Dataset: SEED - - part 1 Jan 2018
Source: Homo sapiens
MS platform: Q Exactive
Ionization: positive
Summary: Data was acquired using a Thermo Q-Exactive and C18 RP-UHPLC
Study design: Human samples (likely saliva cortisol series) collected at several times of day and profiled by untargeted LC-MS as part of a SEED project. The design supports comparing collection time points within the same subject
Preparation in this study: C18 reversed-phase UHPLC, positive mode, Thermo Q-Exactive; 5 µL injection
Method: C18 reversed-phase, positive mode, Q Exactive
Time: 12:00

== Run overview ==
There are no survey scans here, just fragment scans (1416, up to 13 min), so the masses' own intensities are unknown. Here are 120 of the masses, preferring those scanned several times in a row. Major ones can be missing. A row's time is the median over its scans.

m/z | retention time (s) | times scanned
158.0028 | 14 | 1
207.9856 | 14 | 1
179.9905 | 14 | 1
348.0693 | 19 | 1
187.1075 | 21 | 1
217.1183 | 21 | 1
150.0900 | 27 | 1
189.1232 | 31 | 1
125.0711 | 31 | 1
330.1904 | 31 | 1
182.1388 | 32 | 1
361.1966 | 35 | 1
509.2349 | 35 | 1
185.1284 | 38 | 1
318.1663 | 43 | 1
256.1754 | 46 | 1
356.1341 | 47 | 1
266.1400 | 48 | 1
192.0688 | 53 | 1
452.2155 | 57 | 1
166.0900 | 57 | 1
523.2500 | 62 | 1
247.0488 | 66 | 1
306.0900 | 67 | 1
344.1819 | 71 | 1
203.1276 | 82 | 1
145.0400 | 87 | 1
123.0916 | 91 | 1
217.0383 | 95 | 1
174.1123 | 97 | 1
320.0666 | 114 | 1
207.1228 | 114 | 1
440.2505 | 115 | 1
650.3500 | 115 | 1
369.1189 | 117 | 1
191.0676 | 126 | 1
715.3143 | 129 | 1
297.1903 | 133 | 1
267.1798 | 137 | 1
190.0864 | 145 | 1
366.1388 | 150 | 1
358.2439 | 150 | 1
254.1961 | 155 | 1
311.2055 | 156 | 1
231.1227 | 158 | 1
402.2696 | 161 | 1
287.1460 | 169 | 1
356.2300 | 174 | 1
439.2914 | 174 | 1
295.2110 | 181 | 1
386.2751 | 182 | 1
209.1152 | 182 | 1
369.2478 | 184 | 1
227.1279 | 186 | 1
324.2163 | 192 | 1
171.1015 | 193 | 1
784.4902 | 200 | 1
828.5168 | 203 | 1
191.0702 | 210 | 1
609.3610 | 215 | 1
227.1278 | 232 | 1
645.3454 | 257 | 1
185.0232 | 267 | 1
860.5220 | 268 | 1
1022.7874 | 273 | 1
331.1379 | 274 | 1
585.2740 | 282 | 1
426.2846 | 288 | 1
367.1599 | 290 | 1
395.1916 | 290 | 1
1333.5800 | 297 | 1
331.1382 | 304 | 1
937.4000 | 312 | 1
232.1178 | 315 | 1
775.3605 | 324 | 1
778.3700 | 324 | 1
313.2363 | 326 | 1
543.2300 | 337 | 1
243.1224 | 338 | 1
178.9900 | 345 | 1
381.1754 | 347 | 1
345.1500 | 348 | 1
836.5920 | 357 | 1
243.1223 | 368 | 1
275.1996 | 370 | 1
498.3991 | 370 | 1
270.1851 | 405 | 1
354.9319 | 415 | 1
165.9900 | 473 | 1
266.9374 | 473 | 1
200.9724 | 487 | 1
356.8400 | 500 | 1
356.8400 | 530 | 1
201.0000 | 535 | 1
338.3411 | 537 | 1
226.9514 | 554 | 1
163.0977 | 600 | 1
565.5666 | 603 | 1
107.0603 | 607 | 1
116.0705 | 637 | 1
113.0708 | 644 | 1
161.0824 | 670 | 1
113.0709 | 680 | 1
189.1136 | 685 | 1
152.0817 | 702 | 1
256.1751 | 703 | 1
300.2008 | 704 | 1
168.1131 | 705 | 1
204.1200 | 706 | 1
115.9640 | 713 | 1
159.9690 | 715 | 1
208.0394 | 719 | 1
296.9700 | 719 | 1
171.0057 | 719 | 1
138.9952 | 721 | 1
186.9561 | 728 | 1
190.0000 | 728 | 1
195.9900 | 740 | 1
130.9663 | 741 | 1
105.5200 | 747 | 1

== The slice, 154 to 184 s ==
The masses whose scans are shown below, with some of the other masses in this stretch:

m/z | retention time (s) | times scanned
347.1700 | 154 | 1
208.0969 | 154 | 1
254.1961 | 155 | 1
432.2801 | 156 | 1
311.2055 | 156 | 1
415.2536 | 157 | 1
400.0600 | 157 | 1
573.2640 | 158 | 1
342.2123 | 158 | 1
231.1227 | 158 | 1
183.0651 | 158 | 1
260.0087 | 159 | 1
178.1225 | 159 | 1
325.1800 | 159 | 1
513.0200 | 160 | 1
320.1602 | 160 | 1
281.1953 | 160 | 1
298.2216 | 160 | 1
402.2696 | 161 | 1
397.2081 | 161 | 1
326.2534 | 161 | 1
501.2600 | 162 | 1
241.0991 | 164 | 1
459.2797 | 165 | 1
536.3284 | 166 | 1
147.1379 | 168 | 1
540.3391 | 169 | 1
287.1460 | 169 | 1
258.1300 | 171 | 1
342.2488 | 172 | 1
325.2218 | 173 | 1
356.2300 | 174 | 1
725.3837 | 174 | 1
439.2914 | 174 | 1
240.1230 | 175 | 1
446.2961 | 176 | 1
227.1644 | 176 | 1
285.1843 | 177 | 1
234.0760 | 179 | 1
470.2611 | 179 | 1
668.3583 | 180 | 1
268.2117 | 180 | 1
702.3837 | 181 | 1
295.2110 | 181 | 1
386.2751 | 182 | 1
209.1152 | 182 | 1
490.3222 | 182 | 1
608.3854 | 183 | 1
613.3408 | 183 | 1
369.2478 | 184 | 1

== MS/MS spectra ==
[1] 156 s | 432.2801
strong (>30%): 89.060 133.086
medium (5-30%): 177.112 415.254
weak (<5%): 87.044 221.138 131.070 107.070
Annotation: [M+NH4]+ of C18H38O10, probably Nonaethylene glycol, OCCOCCOCCOCCOCCOCCOCCOCCOCCO. Class: Organooxygen compounds.
Peak formulas, by exact mass:
m/z 87.044 C4H7O2+
m/z 89.060 C4H9O2+ from *CCOCCO
m/z 133.086 C6H13O3+ from *CCOCCOCCO
m/z 177.112 C8H17O4+ from *CCOCCOCCOCCO
m/z 415.254 C18H39O10+
Structure candidates for C18H38O10 [M+NH4]+, most likely first:
Nonaethylene glycol, OCCOCCOCCOCCOCCOCCOCCOCCOCCO 0.88
not listed 0.12

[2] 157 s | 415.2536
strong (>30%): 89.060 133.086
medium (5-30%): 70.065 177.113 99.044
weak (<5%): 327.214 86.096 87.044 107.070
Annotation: Comes out with scan 1, and together they fit one molecule, C18H38O10, as [M+NH4]+ there and [M+H]+ here. Without that clue: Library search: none. No confident formula. Small ions: 133.086 C6H13O3+, 99.044 C5H7O2+, 89.060 C4H9O2+, 70.065 C4H8N+. Often a marker: 133.086 (polyethylene glycol unit), 89.060 (polyethylene glycol unit), 70.065 (proline immonium); isomers are possible.

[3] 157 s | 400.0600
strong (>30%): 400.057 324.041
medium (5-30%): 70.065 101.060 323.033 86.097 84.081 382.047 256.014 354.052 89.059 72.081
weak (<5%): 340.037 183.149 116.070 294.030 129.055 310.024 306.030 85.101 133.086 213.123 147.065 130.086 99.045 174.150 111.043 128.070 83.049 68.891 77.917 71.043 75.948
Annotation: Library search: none. Ranked ion formulas (unconfirmed): C17H16ClFNO7+ 0.11. Small ions: 174.150 C9H20NO2+, 133.086 C6H13O3+, 129.055 C6H9O3+, 116.070 C5H10NO2+, 101.060 C5H9O2+, 99.045 C5H7O2+, 89.059 C4H9O2+, 86.097 C5H12N+, 85.101 C6H13+, 84.081 C5H10N+, 72.081 C4H10N+, 70.065 C4H8N+. Often a marker: 89.059 (polyethylene glycol unit), 86.097 (leucine or isoleucine immonium), 84.081 (lysine or pipecolate immonium); isomers are possible.

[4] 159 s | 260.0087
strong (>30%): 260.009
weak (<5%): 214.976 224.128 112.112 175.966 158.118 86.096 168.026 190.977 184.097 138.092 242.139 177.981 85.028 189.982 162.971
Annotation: Reads as inorganic or metal-containing ion. A better scan would help confirm this.

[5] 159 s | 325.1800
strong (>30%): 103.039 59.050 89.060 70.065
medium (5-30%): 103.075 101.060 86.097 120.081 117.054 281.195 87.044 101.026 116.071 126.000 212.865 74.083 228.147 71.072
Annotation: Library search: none. No confident formula. Small ions: 120.081 C8H10N+, 117.054 C5H9O3+, 116.071 C5H10NO2+, 103.075 C5H11O2+, 103.039 C4H7O3+, 101.060 C5H9O2+, 89.060 C4H9O2+, 87.044 C4H7O2+, 86.097 C5H12N+, 70.065 C4H8N+, 59.050 C3H7O+. Often a marker: 89.060 (polyethylene glycol unit), 70.065 (proline immonium); isomers are possible.

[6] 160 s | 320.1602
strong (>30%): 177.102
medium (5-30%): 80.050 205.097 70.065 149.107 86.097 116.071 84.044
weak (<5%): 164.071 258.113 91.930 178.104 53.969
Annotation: Best ion formula, uncertain: C16H22N3O4+. This ion alone may not settle the call.
Peak formulas, by exact mass:
m/z 70.065 C4H8N+
m/z 80.050 C5H6N+
m/z 84.044 C4H6NO+
m/z 86.097 C5H12N+
m/z 116.071 C5H10NO2+
m/z 149.107 C9H13N2+
m/z 164.071 C9H10NO2+
m/z 177.102 C10H13N2O+
m/z 205.097 C11H13N2O2+

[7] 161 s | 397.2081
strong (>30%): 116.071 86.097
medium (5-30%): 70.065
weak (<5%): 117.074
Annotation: Ion C18H29N4O6+, likely [M+H]+ of C18H28N4O6; structure open. Class: Polypeptides.
Peak formulas, by exact mass:
m/z 70.065 C4H8N+
m/z 86.097 C5H12N+
m/z 116.071 C5H10NO2+
Structure candidates for C18H28N4O6 [M+H]+, most likely first:
CC(C)CC(NC(=O)CNC(=O)C1CCC(=O)N1)C(=O)N1CCCC1C(=O)O (in silico) 0.14
CCC(C)C(NC(=O)CNC(=O)C1CCC(=O)N1)C(=O)N1CCCC1C(=O)O (in silico) 0.06
not listed 0.80

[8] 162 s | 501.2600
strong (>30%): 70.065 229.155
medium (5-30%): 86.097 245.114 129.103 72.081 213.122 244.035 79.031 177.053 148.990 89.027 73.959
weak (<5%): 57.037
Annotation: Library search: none. No confident formula. Small ions: 129.103 C6H13N2O+, 86.097 C5H12N+, 72.081 C4H10N+, 70.065 C4H8N+. Often a marker: 86.097 (leucine or isoleucine immonium), 70.065 (proline immonium); isomers are possible.

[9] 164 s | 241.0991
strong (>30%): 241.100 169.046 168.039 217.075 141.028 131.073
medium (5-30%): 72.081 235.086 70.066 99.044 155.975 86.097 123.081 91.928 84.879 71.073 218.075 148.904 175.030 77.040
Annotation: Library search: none. No confident formula. Small ions: 123.081 C8H11O+, 99.044 C5H7O2+, 86.097 C5H12N+, 72.081 C4H10N+, 70.066 C4H8N+. Often a marker: 86.097 (leucine or isoleucine immonium), 70.066 (proline immonium); isomers are possible.

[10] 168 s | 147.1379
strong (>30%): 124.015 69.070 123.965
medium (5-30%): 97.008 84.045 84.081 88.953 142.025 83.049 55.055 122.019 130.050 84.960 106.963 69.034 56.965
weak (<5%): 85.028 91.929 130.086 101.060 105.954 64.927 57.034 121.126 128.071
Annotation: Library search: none. No confident formula.

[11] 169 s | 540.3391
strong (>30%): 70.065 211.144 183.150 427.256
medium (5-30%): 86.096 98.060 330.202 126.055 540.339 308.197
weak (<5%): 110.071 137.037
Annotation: Tentatively CCC(C)C(N)C(=O)N1CCCC1C(=O)N1CCCC1C(=O)NC(CC(C)C)C(=O)NC(C(=O)O)C(C)O or a related isomer (C26H45N5O7, [M+H]+). Class: Polypeptides.
Peak formulas, by exact mass:
m/z 70.065 C4H8N+
m/z 86.096 C5H12N+
m/z 98.060 C5H8NO+
m/z 126.055 C6H8NO2+
m/z 183.150 C10H19N2O+
m/z 211.144 C11H19N2O2+
m/z 308.197 C16H26N3O3+
m/z 330.202 C15H28N3O5+
m/z 427.256 C20H35N4O6+
m/z 540.339 C26H46N5O7+ precursor
Structure candidates for C26H45N5O7 [M+H]+, most likely first:
CCC(C)C(N)C(=O)N1CCCC1C(=O)N1CCCC1C(=O)NC(CC(C)C)C(=O)NC(C(=O)O)C(C)O 0.28
CCC(C)C(N)C(=O)N1CCCC1C(=O)N1CCCC1C(=O)NC(C(=O)NC(C(=O)O)C(C)O)C(C)CC (in silico) 0.03
CC(C)CC(N)C(=O)N1CCCC1C(=O)N1CCCC1C(=O)NC(CC(C)C)C(=O)NC(C(=O)O)C(C)O (in silico) 0.03
not listed 0.66

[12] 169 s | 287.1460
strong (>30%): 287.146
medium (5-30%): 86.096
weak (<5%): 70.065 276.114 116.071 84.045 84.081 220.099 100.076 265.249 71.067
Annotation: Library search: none. No confident formula. Small ions: 116.071 C5H10NO2+, 100.076 C5H10NO+, 86.096 C5H12N+, 84.081 C5H10N+, 84.045 C4H6NO+, 70.065 C4H8N+. Often a marker: 86.096 (leucine or isoleucine immonium), 84.081 (lysine or pipecolate immonium), 84.045 (glutamate or glutamine fragment); isomers are possible.

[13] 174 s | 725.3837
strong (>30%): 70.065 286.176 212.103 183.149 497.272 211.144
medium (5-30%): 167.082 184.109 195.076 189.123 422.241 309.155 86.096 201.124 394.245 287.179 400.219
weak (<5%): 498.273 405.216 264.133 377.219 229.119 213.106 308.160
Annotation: Best ion formula, uncertain: C32H53N8O11+.
Peak formulas, by exact mass:
m/z 70.065 C4H8N+
m/z 86.096 C5H12N+
m/z 167.082 C8H11N2O2+
m/z 183.149 C10H19N2O+
m/z 184.109 C8H14N3O2+
m/z 189.123 C8H17N2O3+
m/z 195.076 C9H11N2O3+
m/z 201.124 C9H17N2O3+
m/z 211.144 C11H19N2O2+
m/z 212.103 C9H14N3O3+
m/z 286.176 C13H24N3O4+
m/z 422.241 C20H32N5O5+

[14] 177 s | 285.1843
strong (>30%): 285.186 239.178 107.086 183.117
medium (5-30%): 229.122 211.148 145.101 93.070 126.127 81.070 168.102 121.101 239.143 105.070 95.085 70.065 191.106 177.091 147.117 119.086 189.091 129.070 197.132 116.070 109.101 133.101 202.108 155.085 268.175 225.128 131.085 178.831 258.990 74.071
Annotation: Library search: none. No confident formula. Precursor loses CH2O2 to 239.178, C2H6O to 239.143, C4H8 to 229.122. Small ions: 155.085 C12H11+, 147.117 C11H15+, 145.101 C11H13+, 133.101 C10H13+, 131.085 C10H11+, 129.070 C10H9+, 126.127 C8H16N+, 121.101 C9H13+, 119.086 C9H11+, 109.101 C8H13+, 107.086 C8H11+, 105.070 C8H9+, 95.085 C7H11+, 93.070 C7H9+, 81.070 C6H9+, 74.071 C2H8N3+, 70.065 C4H8N+. Often a marker: 70.065 (proline immonium); isomers are possible.

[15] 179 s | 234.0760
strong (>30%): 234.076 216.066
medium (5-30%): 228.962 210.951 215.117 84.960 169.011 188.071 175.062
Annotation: Best ion formula, uncertain: C12H12NO4+. This spectrum alone may not be enough to confirm it.
Peak formulas, by exact mass:
m/z 188.071 C11H10NO2+
m/z 216.066 C12H10NO3+
m/z 234.076 C12H12NO4+ precursor

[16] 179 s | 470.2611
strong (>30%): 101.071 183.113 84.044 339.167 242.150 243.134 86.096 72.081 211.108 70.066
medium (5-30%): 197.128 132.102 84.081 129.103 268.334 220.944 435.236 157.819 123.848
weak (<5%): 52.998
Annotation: Ion C21H36N5O7+, likely [M+H]+ of C21H35N5O7; structure open. Class: Polypeptides.
Peak formulas, by exact mass:
m/z 70.066 C4H8N+
m/z 72.081 C4H10N+
m/z 84.044 C4H6NO+
m/z 84.081 C5H10N+
m/z 86.096 C5H12N+
m/z 101.071 C4H9N2O+
m/z 129.103 C6H13N2O+
m/z 132.102 C6H14NO2+
m/z 183.113 C9H15N2O2+
m/z 197.128 C10H17N2O2+
m/z 211.108 C10H15N2O3+
m/z 242.150 C11H20N3O3+
m/z 243.134 C11H19N2O4+
m/z 339.167 C15H23N4O5+

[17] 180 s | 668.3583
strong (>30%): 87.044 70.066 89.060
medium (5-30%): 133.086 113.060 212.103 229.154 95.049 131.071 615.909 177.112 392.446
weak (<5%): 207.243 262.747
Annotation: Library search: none. No confident formula. Small ions: 133.086 C6H13O3+, 131.071 C6H11O3+, 113.060 C6H9O2+, 95.049 C6H7O+, 89.060 C4H9O2+, 87.044 C4H7O2+, 70.066 C4H8N+. Often a marker: 133.086 (polyethylene glycol unit), 89.060 (polyethylene glycol unit), 70.066 (proline immonium); isomers are possible.

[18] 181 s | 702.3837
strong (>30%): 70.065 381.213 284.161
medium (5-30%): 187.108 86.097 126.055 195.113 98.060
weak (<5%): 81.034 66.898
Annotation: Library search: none. No confident formula. Small ions: 126.055 C6H8NO2+, 98.060 C5H8NO+, 86.097 C5H12N+, 70.065 C4H8N+. Often a marker: 70.065 (proline immonium); isomers are possible.

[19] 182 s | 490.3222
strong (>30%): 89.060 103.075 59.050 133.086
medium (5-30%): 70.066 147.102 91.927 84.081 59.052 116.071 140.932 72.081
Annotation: The ion is C21H48NO11+. Class: Organooxygen compounds.
Peak formulas, by exact mass:
m/z 59.050 C3H7O+
m/z 89.060 C4H9O2+
m/z 103.075 C5H11O2+
m/z 133.086 C6H13O3+
m/z 147.102 C7H15O3+

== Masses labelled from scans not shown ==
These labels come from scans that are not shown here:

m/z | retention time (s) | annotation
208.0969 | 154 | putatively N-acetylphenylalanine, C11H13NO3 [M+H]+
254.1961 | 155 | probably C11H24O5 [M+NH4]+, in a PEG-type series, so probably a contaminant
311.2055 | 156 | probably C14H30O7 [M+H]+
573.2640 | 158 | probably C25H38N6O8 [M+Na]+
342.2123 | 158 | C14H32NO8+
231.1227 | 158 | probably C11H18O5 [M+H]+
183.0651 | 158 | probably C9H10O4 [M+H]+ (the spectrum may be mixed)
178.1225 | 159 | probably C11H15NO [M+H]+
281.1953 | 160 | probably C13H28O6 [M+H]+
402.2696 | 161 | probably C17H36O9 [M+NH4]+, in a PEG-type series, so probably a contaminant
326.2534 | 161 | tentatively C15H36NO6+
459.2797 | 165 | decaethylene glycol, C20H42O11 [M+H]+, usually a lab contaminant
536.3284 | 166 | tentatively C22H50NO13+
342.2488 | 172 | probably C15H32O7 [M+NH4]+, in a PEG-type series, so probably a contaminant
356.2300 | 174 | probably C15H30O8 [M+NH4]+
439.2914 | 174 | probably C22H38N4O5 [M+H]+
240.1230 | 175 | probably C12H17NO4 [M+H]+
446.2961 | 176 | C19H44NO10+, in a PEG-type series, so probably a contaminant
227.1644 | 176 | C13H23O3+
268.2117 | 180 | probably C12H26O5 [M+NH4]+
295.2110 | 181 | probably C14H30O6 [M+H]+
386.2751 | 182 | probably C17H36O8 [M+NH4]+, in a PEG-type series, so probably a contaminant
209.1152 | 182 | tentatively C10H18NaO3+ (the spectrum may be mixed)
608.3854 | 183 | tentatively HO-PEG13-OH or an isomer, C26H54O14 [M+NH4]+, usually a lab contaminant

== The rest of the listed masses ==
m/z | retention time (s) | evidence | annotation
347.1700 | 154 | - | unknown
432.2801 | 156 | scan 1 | likely Nonaethylene glycol, C18H38O10 [M+NH4]+, usually a lab contaminant
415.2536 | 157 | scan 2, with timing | probably [M+H]+ of the molecule that gives 432.2801 (likely Nonaethylene glycol), usually a lab contaminant
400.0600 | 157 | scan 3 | unknown
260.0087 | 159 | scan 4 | probably an inorganic or metal-containing ion
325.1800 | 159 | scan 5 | unknown
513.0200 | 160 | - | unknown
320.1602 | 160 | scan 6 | tentatively C16H22N3O4+
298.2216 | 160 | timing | probably [M+NH4]+ of the molecule that gives 281.1953 (C13H28O6)
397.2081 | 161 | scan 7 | probably C18H28N4O6 [M+H]+
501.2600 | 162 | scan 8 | unknown
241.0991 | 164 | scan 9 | unknown
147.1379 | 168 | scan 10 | unknown
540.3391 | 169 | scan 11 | tentatively CCC(C)C(N)C(=O)N1CCCC1C(=O)N1CCCC1C(=O)NC(CC(C)C)C(=O)NC(C(=O)O)C(C)O or an isomer, C26H45N5O7 [M+H]+
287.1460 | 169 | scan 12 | unknown
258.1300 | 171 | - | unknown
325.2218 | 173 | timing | probably [M+H]+ of the molecule that gives 342.2488 (C15H32O7), in a PEG-type series, so probably a contaminant
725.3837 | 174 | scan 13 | tentatively C32H53N8O11+
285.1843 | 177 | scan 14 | unknown
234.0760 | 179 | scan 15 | tentatively C12H12NO4+
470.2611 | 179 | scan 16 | probably C21H35N5O7 [M+H]+
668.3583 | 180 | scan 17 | unknown
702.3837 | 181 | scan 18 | unknown
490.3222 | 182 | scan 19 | C21H48NO11+, in a PEG-type series, so probably a contaminant
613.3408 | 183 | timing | probably [M+Na]+ of the molecule that gives 608.3854 (tentatively HO-PEG13-OH or an isomer), usually a lab contaminant
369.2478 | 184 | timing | probably [M+H]+ of the molecule that gives 386.2751 (C17H36O8), in a PEG-type series, so probably a contaminant

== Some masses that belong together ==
- At 156 s, 2 masses probably come from one molecule, likely Nonaethylene glycol (C18H38O10), usually a lab contaminant: 432.2801 [M+NH4]+ and 415.2536 [M+H]+.
- At 160 s, 2 masses probably come from one molecule, C13H28O6: 281.1953 [M+H]+ and 298.2216 [M+NH4]+.
- At 172 s, 2 masses probably come from one molecule, C15H32O7, in a PEG-type series, so probably a contaminant: 342.2488 [M+NH4]+ and 325.2218 [M+H]+.
- At 182 s, 2 masses probably come from one molecule, C17H36O8, in a PEG-type series, so probably a contaminant: 386.2751 [M+NH4]+ and 369.2478 [M+H]+.
- At 183 s, 2 masses probably come from one molecule, tentatively HO-PEG13-OH or an isomer (C26H54O14), usually a lab contaminant: 608.3854 [M+NH4]+ and 613.3408 [M+Na]+.